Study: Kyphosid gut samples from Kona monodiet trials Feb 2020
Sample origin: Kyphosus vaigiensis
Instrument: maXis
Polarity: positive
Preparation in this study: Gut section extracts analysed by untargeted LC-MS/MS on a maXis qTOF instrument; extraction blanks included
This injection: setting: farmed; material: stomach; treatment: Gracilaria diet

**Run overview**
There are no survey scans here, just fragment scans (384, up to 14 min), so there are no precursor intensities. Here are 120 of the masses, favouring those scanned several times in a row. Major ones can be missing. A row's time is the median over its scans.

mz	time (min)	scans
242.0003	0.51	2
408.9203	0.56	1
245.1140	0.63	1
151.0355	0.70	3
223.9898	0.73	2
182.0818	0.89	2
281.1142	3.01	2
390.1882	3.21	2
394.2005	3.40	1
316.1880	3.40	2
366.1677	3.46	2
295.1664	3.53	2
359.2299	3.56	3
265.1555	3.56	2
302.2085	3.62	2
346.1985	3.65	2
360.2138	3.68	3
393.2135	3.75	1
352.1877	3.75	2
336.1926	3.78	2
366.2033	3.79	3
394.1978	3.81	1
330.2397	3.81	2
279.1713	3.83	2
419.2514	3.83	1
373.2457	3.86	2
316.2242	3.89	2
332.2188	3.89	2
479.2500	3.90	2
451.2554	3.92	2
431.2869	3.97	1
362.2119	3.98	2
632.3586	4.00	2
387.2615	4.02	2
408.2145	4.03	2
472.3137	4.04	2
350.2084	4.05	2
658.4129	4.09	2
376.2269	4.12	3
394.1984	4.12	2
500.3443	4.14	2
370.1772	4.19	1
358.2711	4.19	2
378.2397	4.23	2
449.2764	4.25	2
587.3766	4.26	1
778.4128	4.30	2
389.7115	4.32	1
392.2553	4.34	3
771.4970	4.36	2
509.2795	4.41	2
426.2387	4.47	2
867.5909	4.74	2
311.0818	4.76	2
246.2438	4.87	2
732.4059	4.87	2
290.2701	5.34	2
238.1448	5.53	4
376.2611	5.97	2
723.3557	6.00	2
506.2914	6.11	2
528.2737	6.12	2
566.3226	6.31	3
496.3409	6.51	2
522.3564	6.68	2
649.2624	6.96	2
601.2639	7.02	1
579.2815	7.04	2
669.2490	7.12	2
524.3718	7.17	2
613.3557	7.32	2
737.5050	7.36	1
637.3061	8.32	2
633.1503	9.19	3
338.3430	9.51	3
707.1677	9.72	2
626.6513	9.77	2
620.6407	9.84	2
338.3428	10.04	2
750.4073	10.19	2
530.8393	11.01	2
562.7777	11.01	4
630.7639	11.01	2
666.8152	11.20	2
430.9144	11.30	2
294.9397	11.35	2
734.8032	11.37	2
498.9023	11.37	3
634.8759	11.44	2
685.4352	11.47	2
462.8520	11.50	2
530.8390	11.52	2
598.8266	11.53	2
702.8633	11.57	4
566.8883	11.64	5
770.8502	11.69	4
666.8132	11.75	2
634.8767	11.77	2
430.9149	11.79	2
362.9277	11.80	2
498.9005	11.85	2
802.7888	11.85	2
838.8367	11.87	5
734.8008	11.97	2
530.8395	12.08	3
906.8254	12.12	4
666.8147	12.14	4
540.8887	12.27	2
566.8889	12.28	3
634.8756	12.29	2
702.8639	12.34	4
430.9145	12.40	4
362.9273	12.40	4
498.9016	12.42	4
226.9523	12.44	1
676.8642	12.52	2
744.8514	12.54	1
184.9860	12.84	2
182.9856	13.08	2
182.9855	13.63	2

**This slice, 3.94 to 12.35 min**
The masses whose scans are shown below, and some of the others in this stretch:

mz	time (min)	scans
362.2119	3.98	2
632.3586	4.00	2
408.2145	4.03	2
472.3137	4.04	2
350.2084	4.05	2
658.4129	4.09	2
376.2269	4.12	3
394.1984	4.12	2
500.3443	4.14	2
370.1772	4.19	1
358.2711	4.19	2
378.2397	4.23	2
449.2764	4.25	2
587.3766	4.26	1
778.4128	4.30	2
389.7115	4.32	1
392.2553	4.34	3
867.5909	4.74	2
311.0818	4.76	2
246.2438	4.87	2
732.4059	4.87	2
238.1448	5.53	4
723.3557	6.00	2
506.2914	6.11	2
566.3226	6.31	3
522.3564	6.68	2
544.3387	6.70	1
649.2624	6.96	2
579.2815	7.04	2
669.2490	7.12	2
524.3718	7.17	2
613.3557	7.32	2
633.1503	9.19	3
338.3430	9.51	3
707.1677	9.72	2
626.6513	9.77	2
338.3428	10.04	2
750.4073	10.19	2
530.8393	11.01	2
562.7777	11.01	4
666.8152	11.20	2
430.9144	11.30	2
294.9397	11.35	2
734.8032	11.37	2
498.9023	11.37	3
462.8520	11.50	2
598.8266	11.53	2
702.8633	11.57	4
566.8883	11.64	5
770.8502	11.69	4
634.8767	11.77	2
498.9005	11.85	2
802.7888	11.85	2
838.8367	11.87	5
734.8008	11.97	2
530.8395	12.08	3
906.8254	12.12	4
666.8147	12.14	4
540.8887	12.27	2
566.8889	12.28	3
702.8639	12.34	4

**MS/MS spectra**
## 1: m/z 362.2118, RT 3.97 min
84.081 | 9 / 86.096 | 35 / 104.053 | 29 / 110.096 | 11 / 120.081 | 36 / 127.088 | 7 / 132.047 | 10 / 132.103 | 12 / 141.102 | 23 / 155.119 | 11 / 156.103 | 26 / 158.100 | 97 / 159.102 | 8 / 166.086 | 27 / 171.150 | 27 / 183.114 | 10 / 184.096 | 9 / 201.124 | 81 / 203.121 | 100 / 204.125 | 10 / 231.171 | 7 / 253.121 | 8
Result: C16H32N3O4S+; most likely C16H31N3O4S as [M+H]+. No structure assigned. Estimated probability 0.89.
Annotated peaks:
  253.121: C9H21N2O4S+ loss of C7H11N
  231.171: C11H23N2O3+ loss of C5H9NOS
  203.121: C9H19N2OS+ loss of C7H13NO3
  201.124: C9H17N2O3+ loss of C7H15NOS
  184.096: C9H14NO3+ loss of C7H18N2OS
  171.150: C9H19N2O+ loss of C7H13NO3S
  166.086: C9H12NO2+
  158.100: C8H16NS+
  141.102: C7H13N2O+
  132.047: C5H10NOS+
  120.081: C8H10N+
  110.096: C7H12N+
  104.053: C4H10NS+
  86.096: C5H12N+
  84.081: C5H10N+

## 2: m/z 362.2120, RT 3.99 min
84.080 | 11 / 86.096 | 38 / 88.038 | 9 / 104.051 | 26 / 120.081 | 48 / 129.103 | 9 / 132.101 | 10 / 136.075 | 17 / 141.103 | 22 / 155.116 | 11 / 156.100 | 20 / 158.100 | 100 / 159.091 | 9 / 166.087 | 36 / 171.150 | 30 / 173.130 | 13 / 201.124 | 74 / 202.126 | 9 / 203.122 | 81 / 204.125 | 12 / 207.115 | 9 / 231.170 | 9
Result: C16H32N3O4S+; most likely C16H31N3O4S as [M+H]+. No structure assigned. Estimated probability 0.89.
Annotated peaks:
  231.170: C11H23N2O3+ loss of C5H9NOS
  207.115: C8H19N2O2S+ loss of C8H13NO2
  203.122: C9H19N2OS+ loss of C7H13NO3
  201.124: C9H17N2O3+ loss of C7H15NOS
  166.087: C9H12NO2+
  159.091: C10H11N2+
  158.100: C8H16NS+
  141.103: C7H13N2O+
  136.075: C8H10NO+
  132.101: C6H14NO2+
  120.081: C8H10N+
  86.096: C5H12N+
  84.080: C5H10N+

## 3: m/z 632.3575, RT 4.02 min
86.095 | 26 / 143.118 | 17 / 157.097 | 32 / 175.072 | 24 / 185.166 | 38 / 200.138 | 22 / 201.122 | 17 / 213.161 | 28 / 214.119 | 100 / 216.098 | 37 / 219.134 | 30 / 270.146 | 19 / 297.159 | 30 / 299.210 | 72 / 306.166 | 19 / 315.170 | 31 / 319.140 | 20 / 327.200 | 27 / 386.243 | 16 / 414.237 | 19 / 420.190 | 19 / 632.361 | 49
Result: Fragments with one fitting formula: 143.118 C7H15N2O+, 86.095 C5H12N+. Possible markers: 86.095 (leucine or isoleucine immonium).

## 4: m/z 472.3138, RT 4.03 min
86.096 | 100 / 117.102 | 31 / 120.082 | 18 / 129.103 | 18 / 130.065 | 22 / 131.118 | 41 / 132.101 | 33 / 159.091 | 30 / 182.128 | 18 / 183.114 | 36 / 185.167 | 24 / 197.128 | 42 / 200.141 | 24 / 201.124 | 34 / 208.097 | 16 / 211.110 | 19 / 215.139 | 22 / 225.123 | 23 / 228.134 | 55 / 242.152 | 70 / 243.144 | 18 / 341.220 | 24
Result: Tentative composition C22H42N5O6+. This spectrum alone may not be enough to confirm it. Estimated probability 0.65.
Annotated peaks:
  243.144: C10H19N4O3+
  228.134: C10H18N3O3+
  225.123: C11H17N2O3+
  215.139: C10H19N2O3+
  211.110: C13H13N3+•
  208.097: C11H14NO3+
  201.124: C9H17N2O3+
  197.128: C10H17N2O2+
  183.114: C9H15N2O2+
  182.128: C9H16N3O+
  159.091: C10H11N2+
  132.101: C6H14NO2+
  131.118: C6H15N2O+
  130.065: C9H8N+
  129.103: C6H13N2O+
  117.102: C5H13N2O+
  86.096: C5H12N+

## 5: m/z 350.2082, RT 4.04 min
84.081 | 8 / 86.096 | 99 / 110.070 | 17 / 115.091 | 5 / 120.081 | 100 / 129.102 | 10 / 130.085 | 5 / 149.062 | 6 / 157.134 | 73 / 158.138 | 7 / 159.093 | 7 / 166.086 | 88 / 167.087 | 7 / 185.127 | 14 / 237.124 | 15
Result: [M+H]+ of C18H27N3O4; probably Ile-Ala-Phe, CCC(C)C(N)C(=O)NC(C)C(=O)NC(Cc1ccccc1)C(=O)O or a near isomer. Estimated probability 0.71.
Annotated peaks:
  237.124: C12H17N2O3+ loss of C6H11NO
  166.086: C9H12NO2+ loss of C9H16N2O2
  157.134: C8H17N2O+ loss of C10H11NO3
  130.085: C6H12NO2+
  129.102: C6H13N2O+
  120.081: C8H10N+
  110.070: C5H8N3+
  86.096: C5H12N+
  84.081: C5H10N+

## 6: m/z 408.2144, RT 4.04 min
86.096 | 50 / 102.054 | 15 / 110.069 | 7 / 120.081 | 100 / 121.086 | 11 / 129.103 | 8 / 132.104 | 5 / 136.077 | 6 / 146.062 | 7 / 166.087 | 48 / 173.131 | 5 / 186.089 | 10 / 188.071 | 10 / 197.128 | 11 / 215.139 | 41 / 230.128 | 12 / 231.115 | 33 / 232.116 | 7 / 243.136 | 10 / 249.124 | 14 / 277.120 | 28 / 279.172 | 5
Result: C20H30N3O6+; most likely C20H29N3O6 as [M+H]+. No structure assigned. Estimated probability 0.97.
Structure candidates for C20H29N3O6 [M+H]+, most likely first:
  Ile-Glu-Phe, CCC(C)C(N)C(=O)NC(CCC(=O)O)C(=O)NC(Cc1ccccc1)C(=O)O, p=0.17
  Leu-Glu-Phe, CC(C)CC(N)C(=O)NC(CCC(=O)O)C(=O)NC(Cc1ccccc1)C(=O)O, p=0.13
  none of these, p=0.70
Annotated peaks:
  277.120: C17H15N3O+•
  249.124: C13H17N2O3+ loss of C7H13NO3
  230.128: C13H16N3O+ loss of C7H14O5
  215.139: C10H19N2O3+ loss of C10H11NO3
  197.128: C10H17N2O2+
  188.071: C11H10NO2+
  129.103: C6H13N2O+
  120.081: C8H10N+
  102.054: C4H8NO2+
  86.096: C5H12N+

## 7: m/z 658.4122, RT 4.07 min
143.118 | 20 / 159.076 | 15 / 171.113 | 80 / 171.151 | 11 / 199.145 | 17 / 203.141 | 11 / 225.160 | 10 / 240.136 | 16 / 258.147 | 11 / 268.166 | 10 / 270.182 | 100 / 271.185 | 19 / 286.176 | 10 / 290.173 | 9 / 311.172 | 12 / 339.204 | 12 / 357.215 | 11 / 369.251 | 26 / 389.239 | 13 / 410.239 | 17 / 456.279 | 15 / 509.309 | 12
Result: Fragments with one fitting formula: 159.076 C6H11N2O3+, 143.118 C7H15N2O+.

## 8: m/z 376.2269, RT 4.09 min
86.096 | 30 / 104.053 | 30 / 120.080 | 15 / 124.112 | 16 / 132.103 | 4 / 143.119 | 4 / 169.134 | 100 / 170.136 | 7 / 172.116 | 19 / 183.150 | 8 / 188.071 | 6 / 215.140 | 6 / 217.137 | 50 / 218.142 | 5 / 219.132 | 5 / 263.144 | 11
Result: Tentatively Met-Leu-Leu, CSCCC(N)C(=O)NC(CC(C)C)C(=O)NC(CC(C)C)C(=O)O or a related isomer (C17H33N3O4S, [M+H]+). Estimated probability 0.52.
Annotated peaks:
  263.144: C14H21N3S+•
  217.137: C10H21N2OS+ loss of C7H13NO3
  188.071: C11H10NO2+
  172.116: C9H18NS+
  169.134: C9H17N2O+
  124.112: C8H14N+
  120.080: C8H10N+
  104.053: C4H10NS+
  86.096: C5H12N+

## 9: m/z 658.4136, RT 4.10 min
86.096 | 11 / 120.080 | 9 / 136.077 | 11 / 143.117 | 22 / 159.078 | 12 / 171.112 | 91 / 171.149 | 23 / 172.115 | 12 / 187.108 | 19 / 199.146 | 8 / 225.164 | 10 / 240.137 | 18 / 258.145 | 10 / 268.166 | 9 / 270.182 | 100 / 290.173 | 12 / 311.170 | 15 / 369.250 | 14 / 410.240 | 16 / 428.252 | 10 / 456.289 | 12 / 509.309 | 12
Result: Fragments with one fitting formula: 120.080 C8H10N+, 86.096 C5H12N+.

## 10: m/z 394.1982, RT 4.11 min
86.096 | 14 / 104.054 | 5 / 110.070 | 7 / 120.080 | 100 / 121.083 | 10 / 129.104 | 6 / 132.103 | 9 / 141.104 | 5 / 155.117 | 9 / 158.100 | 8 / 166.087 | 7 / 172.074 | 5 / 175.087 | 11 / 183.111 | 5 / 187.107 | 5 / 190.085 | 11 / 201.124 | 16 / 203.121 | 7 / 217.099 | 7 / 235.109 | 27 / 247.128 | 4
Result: C19H28N3O6+; most likely C19H27N3O6 as [M+H]+. No structure assigned. Estimated probability 0.93. Class: Polypeptides.
Structure candidates for C19H27N3O6 [M+H]+, most likely first:
  Phe-Asp-Ile, CCC(C)C(NC(=O)C(CC(=O)O)NC(=O)C(N)Cc1ccccc1)C(=O)O, p=0.19
  Phe-Asp-Leu, CC(C)CC(NC(=O)C(CC(=O)O)NC(=O)C(N)Cc1ccccc1)C(=O)O, p=0.13
  none of these, p=0.68
Annotated peaks:
  247.128: C10H19N2O5+ loss of C9H9NO
  201.124: C9H17N2O3+ loss of C10H11NO3
  190.085: C11H12NO2+
  187.107: C8H15N2O3+
  175.087: C10H11N2O+
  166.087: C9H12NO2+
  155.117: C8H15N2O+
  120.080: C8H10N+
  110.070: C5H8N3+
  86.096: C5H12N+

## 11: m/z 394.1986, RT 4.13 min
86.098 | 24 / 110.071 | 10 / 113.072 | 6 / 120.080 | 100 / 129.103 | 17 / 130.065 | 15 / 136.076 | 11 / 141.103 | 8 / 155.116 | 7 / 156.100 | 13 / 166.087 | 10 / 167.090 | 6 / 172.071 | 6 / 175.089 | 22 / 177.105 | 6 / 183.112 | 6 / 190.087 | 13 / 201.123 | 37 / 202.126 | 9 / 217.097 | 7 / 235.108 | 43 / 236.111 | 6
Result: C19H28N3O6+; most likely C19H27N3O6 as [M+H]+. No structure assigned. Estimated probability 0.96. Class: Polypeptides.
Structure candidates for C19H27N3O6 [M+H]+, most likely first:
  Asp-Phe-Ile, CCC(C)C(NC(=O)C(Cc1ccccc1)NC(=O)C(N)CC(=O)O)C(=O)O, p=0.17
  Asp-Ile-Phe, CCC(C)C(NC(=O)C(N)CC(=O)O)C(=O)NC(Cc1ccccc1)C(=O)O, p=0.04
  none of these, p=0.79
Annotated peaks:
  235.108: C12H15N2O3+ loss of C7H13NO3
  217.097: C12H13N2O2+ loss of C7H15NO4
  201.123: C9H17N2O3+ loss of C10H11NO3
  183.112: C9H15N2O2+
  172.071: C6H10N3O3+
  166.087: C9H12NO2+
  141.103: C7H13N2O+
  136.076: C8H10NO+
  130.065: C9H8N+
  129.103: C6H13N2O+
  120.080: C8H10N+
  113.072: C5H9N2O+
  110.071: C5H8N3+

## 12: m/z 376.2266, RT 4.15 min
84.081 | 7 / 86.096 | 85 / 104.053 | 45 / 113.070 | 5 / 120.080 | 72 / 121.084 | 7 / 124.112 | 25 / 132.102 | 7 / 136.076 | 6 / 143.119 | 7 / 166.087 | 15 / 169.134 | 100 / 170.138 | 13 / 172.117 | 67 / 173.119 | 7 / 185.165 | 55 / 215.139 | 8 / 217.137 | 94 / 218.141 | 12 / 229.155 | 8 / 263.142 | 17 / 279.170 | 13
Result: Tentatively Met-Leu-Leu, CSCCC(N)C(=O)NC(CC(C)C)C(=O)NC(CC(C)C)C(=O)O or a related isomer (C17H33N3O4S, [M+H]+). Estimated probability 0.52.
Annotated peaks:
  279.170: C15H23N2O3+
  263.142: C11H23N2O3S+ loss of C6H11NO
  229.155: C11H21N2O3+ loss of C6H13NOS
  217.137: C10H21N2OS+ loss of C7H13NO3
  215.139: C10H19N2O3+ loss of C7H15NOS
  185.165: C10H21N2O+ loss of C7H13NO3S
  169.134: C9H17N2O+
  166.087: C9H12NO2+
  136.076: C8H10NO+
  132.102: C6H14NO2+
  124.112: C8H14N+
  120.080: C8H10N+
  113.070: C5H9N2O+
  104.053: C4H10NS+
  86.096: C5H12N+
  84.081: C5H10N+

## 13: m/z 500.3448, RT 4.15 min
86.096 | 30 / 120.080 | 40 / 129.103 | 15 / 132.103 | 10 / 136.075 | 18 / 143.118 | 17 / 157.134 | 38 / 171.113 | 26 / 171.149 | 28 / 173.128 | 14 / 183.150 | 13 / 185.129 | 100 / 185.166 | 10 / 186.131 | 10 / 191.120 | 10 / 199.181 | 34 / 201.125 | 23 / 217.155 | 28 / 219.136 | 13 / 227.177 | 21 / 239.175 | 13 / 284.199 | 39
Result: Fragments with one fitting formula: 171.149 C9H19N2O+, 157.134 C8H17N2O+, 143.118 C7H15N2O+, 129.103 C6H13N2O+, 120.080 C8H10N+, 86.096 C5H12N+. Possible markers: 120.080 (phenylalanine immonium), 86.096 (leucine or isoleucine immonium).

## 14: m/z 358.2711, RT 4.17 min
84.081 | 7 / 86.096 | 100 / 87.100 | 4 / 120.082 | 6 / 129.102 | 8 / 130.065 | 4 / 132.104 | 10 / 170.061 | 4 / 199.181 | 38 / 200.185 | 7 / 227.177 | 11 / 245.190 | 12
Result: C18H36N3O4+; most likely C18H35N3O4 as [M+H]+. No structure assigned. Estimated probability 0.97.
Structure candidates for C18H35N3O4 [M+H]+, most likely first:
  Leu-leu-leu, CC(C)CC(N)C(=O)NC(CC(C)C)C(=O)NC(CC(C)C)C(=O)O, p=0.15
  Ile-Ile-Ile, CCC(C)C(N)C(=O)NC(C(=O)NC(C(=O)O)C(C)CC)C(C)CC, p=0.04
  none of these, p=0.81
Annotated peaks:
  245.190: C17H25O+
  199.181: C11H23N2O+ loss of C7H13NO3
  170.061: C11H8NO+
  130.065: C9H8N+
  129.102: C6H13N2O+
  86.096: C5H12N+
  84.081: C5H10N+

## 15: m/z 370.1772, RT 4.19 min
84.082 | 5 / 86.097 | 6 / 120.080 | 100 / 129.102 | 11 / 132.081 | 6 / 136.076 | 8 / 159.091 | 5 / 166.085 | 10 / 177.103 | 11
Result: [M+H]+ of C20H23N3O4; probably Phe-Gly-Phe, NC(Cc1ccccc1)C(=O)NCC(=O)NC(Cc1ccccc1)C(=O)O or a near isomer. Estimated probability 0.74.
Annotated peaks:
  177.103: C10H13N2O+ loss of C10H11NO3
  166.085: C9H12NO2+
  159.091: C10H11N2+
  136.076: C8H10NO+
  132.081: C9H10N+
  129.102: C6H13N2O+
  120.080: C8H10N+
  86.097: C5H12N+
  84.082: C5H10N+

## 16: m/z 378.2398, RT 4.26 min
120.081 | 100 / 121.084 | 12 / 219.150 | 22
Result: C20H32N3O4+; most likely C20H31N3O4 as [M+H]+. No structure assigned. Estimated probability 0.98.
Structure candidates for C20H31N3O4 [M+H]+, most likely first:
  Phe-Val-Ile, CCC(C)C(NC(=O)C(NC(=O)C(N)Cc1ccccc1)C(C)C)C(=O)O, p=0.05
  Phe-Leu-Val, CC(C)CC(NC(=O)C(N)Cc1ccccc1)C(=O)NC(C(=O)O)C(C)C, p=0.05
  Phe-Ile-Val, CCC(C)C(NC(=O)C(N)Cc1ccccc1)C(=O)NC(C(=O)O)C(C)C, p=0.04
  none of these, p=0.86
Annotated peaks:
  219.150: C13H19N2O+ loss of C7H13NO3
  120.081: C8H10N+

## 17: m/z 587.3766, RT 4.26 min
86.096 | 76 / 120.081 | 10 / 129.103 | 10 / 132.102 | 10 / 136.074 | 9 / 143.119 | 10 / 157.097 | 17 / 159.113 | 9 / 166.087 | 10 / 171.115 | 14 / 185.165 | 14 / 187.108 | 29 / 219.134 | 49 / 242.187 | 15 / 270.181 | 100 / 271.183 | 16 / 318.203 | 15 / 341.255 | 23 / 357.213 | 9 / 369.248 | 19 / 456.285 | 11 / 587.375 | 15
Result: Fragments with one fitting formula: 143.119 C7H15N2O+, 120.081 C8H10N+, 86.096 C5H12N+. Formula candidates: C27H51N6O8+, score 0.08.

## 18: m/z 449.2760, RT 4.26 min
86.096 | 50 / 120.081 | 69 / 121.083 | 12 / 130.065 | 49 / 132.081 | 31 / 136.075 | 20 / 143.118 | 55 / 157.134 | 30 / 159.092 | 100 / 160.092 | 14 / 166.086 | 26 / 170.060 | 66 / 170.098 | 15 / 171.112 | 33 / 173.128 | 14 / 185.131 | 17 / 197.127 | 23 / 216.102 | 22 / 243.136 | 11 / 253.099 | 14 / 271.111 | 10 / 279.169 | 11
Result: Tentative composition C23H37N4O5+. Another ion of the same compound would help confirm this. Estimated probability 0.59.
Annotated peaks:
  279.169: C15H23N2O3+ loss of C8H14N2O2
  243.136: C14H17N3O+•
  216.102: C13H14NO2+
  197.127: C10H17N2O2+
  173.128: C8H17N2O2+
  171.112: C8H15N2O2+
  170.060: C11H8NO+
  166.086: C9H12NO2+
  159.092: C10H11N2+
  157.134: C8H17N2O+
  143.118: C7H15N2O+
  132.081: C9H10N+
  130.065: C9H8N+
  120.081: C8H10N+
  86.096: C5H12N+

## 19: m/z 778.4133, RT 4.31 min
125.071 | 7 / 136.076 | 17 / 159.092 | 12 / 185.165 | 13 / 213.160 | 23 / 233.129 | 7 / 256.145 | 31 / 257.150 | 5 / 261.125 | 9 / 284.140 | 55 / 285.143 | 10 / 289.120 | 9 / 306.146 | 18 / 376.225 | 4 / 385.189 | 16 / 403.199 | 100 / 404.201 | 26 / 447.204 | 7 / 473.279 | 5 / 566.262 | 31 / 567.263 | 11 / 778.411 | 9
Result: Tentatively CCC(C)C(N)C(=O)NC(C(=O)NC(Cc1ccc(O)cc1)C(=O)N1CCCC1C(=O)NC(Cc1c[nH]c2ccccc12)C(=O)NC(C(=O)O)C(C)O)C(C)C or a related isomer (C40H55N7O9, [M+H]+). Estimated probability 0.52. Class: Polypeptides.
Structure candidates for C40H55N7O9 [M+H]+, most likely first:
  CCC(C)C(N)C(=O)NC(C(=O)NC(Cc1ccc(O)cc1)C(=O)N1CCCC1C(=O)NC(Cc1c[nH]c2ccccc12)C(=O)NC(C(=O)O)C(C)O)C(C)C, p=0.23
  none of these, p=0.77
Annotated peaks:
  778.411: C40H56N7O9+ (precursor)
  566.262: C29H36N5O7+
  473.279: C30H37N2O3+
  233.129: C13H17N2O2+
  213.160: C11H21N2O2+
  185.165: C10H21N2O+
  159.092: C10H11N2+
  136.076: C8H10NO+
  125.071: C6H9N2O+

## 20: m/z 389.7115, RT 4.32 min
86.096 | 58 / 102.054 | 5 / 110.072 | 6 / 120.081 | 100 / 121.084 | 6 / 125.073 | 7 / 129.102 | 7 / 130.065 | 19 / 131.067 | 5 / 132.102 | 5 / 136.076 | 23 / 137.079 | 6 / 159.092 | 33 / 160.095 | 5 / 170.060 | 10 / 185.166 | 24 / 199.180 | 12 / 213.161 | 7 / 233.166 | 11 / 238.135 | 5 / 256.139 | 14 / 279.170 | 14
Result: Fragments with one fitting formula: 159.092 C10H11N2+, 136.076 C8H10NO+, 132.102 C6H14NO2+, 130.065 C9H8N+, 120.081 C8H10N+, 86.096 C5H12N+. Possible markers: 159.092 (tryptophan immonium), 136.076 (tyrosine immonium), 130.065 (indole methylene).

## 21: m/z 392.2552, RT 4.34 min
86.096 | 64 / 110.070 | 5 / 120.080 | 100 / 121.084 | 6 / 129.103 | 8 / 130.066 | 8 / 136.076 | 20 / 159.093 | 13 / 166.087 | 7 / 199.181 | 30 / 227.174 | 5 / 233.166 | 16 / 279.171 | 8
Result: Tentatively Phe-Leu-Ile, CCC(C)C(NC(=O)C(CC(C)C)NC(=O)C(N)Cc1ccccc1)C(=O)O or a related isomer (C21H33N3O4, [M+H]+). Estimated probability 0.52.
Annotated peaks:
  279.171: C15H23N2O3+ loss of C6H11NO
  199.181: C11H23N2O+ loss of C10H11NO3
  166.087: C9H12NO2+
  136.076: C8H10NO+
  130.066: C9H8N+
  120.080: C8H10N+
  86.096: C5H12N+

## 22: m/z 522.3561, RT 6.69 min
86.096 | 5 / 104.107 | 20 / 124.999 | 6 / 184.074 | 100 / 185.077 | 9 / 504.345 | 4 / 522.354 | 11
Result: [M+H]+ of LPC 18:1, C26H52NO7P (rule-based lipid annotation).
Annotated peaks:
  522.354: C26H53NO7P+ (precursor)
  504.345: C26H51NO6P+ loss of H2O
  184.074: C5H15NO4P+
  124.999: C2H6O4P+
  104.107: C5H14NO+
  86.096: C5H12N+

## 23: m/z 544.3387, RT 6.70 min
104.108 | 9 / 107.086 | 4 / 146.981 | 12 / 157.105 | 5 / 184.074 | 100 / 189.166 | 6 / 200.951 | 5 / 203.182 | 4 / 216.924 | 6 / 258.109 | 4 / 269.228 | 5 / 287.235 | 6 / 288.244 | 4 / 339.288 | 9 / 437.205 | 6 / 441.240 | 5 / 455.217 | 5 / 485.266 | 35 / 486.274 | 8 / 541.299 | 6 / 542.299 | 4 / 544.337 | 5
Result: Appears at about the same time as scan 22, and together they fit one molecule, C26H52NO7P, as [M+H]+ there and [M+Na]+ here. From this scan alone: The ion is C28H51NO7P+. This scan alone may not settle the call.

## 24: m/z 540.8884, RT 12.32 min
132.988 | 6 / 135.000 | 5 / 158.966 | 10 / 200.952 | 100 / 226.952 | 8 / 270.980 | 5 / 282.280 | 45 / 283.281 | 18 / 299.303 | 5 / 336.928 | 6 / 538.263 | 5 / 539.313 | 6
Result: Likely inorganic or metal-containing ion. This scan alone may not settle the call. Estimated probability 0.56.

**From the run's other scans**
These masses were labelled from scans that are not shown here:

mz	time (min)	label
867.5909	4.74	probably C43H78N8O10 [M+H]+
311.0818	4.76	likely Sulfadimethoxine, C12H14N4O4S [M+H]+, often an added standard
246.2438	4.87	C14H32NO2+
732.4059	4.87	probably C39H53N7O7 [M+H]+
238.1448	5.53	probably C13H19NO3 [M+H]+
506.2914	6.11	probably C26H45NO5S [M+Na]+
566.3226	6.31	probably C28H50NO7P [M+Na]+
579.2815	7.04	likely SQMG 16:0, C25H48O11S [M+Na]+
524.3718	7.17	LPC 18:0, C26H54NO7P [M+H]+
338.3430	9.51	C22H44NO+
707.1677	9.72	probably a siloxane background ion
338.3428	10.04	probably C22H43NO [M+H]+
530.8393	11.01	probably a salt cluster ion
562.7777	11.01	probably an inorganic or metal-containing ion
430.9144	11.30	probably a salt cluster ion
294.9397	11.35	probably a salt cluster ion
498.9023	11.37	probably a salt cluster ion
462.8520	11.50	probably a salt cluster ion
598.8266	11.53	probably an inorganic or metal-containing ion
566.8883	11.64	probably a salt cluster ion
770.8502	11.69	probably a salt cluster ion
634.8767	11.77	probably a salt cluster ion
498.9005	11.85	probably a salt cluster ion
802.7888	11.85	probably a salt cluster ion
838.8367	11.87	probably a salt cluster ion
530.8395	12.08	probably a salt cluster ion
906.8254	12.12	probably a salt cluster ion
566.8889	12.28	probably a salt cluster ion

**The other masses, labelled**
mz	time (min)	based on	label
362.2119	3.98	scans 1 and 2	probably C16H31N3O4S [M+H]+
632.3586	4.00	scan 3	unlabelled
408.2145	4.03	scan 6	probably C20H29N3O6 [M+H]+
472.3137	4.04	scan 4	tentatively C22H42N5O6+
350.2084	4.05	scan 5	likely Ile-Ala-Phe or an isomer, C18H27N3O4 [M+H]+
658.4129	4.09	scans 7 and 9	unlabelled
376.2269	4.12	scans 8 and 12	tentatively Met-Leu-Leu or an isomer, C17H33N3O4S [M+H]+
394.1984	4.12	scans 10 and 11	probably C19H27N3O6 [M+H]+
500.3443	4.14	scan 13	unlabelled
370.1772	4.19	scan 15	likely Phe-Gly-Phe or an isomer, C20H23N3O4 [M+H]+
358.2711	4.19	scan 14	probably C18H35N3O4 [M+H]+
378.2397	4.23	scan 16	probably C20H31N3O4 [M+H]+
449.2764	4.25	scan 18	tentatively C23H37N4O5+
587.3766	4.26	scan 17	unlabelled
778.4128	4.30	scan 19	tentatively CCC(C)C(N)C(=O)NC(C(=O)NC(Cc1ccc(O)cc1)C(=O)N1CCCC1C(=O)NC(Cc1c[nH]c2ccccc12)C(=O)NC(C(=O)O)C(C)O)C(C)C or an isomer, C40H55N7O9 [M+H]+
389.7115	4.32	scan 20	unlabelled
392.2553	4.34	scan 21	tentatively Phe-Leu-Ile or an isomer, C21H33N3O4 [M+H]+
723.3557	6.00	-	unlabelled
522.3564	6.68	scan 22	LPC 18:1, C26H52NO7P [M+H]+
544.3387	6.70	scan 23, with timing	probably C28H51NO7P+, though it may just be [M+Na]+ of the molecule that gives 522.3564 (LPC 18:1)
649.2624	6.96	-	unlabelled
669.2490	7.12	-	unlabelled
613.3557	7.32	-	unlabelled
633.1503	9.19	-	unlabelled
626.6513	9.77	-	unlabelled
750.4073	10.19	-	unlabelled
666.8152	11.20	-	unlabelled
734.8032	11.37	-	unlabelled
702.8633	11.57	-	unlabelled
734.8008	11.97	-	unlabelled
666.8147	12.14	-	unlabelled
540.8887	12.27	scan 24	probably an inorganic or metal-containing ion
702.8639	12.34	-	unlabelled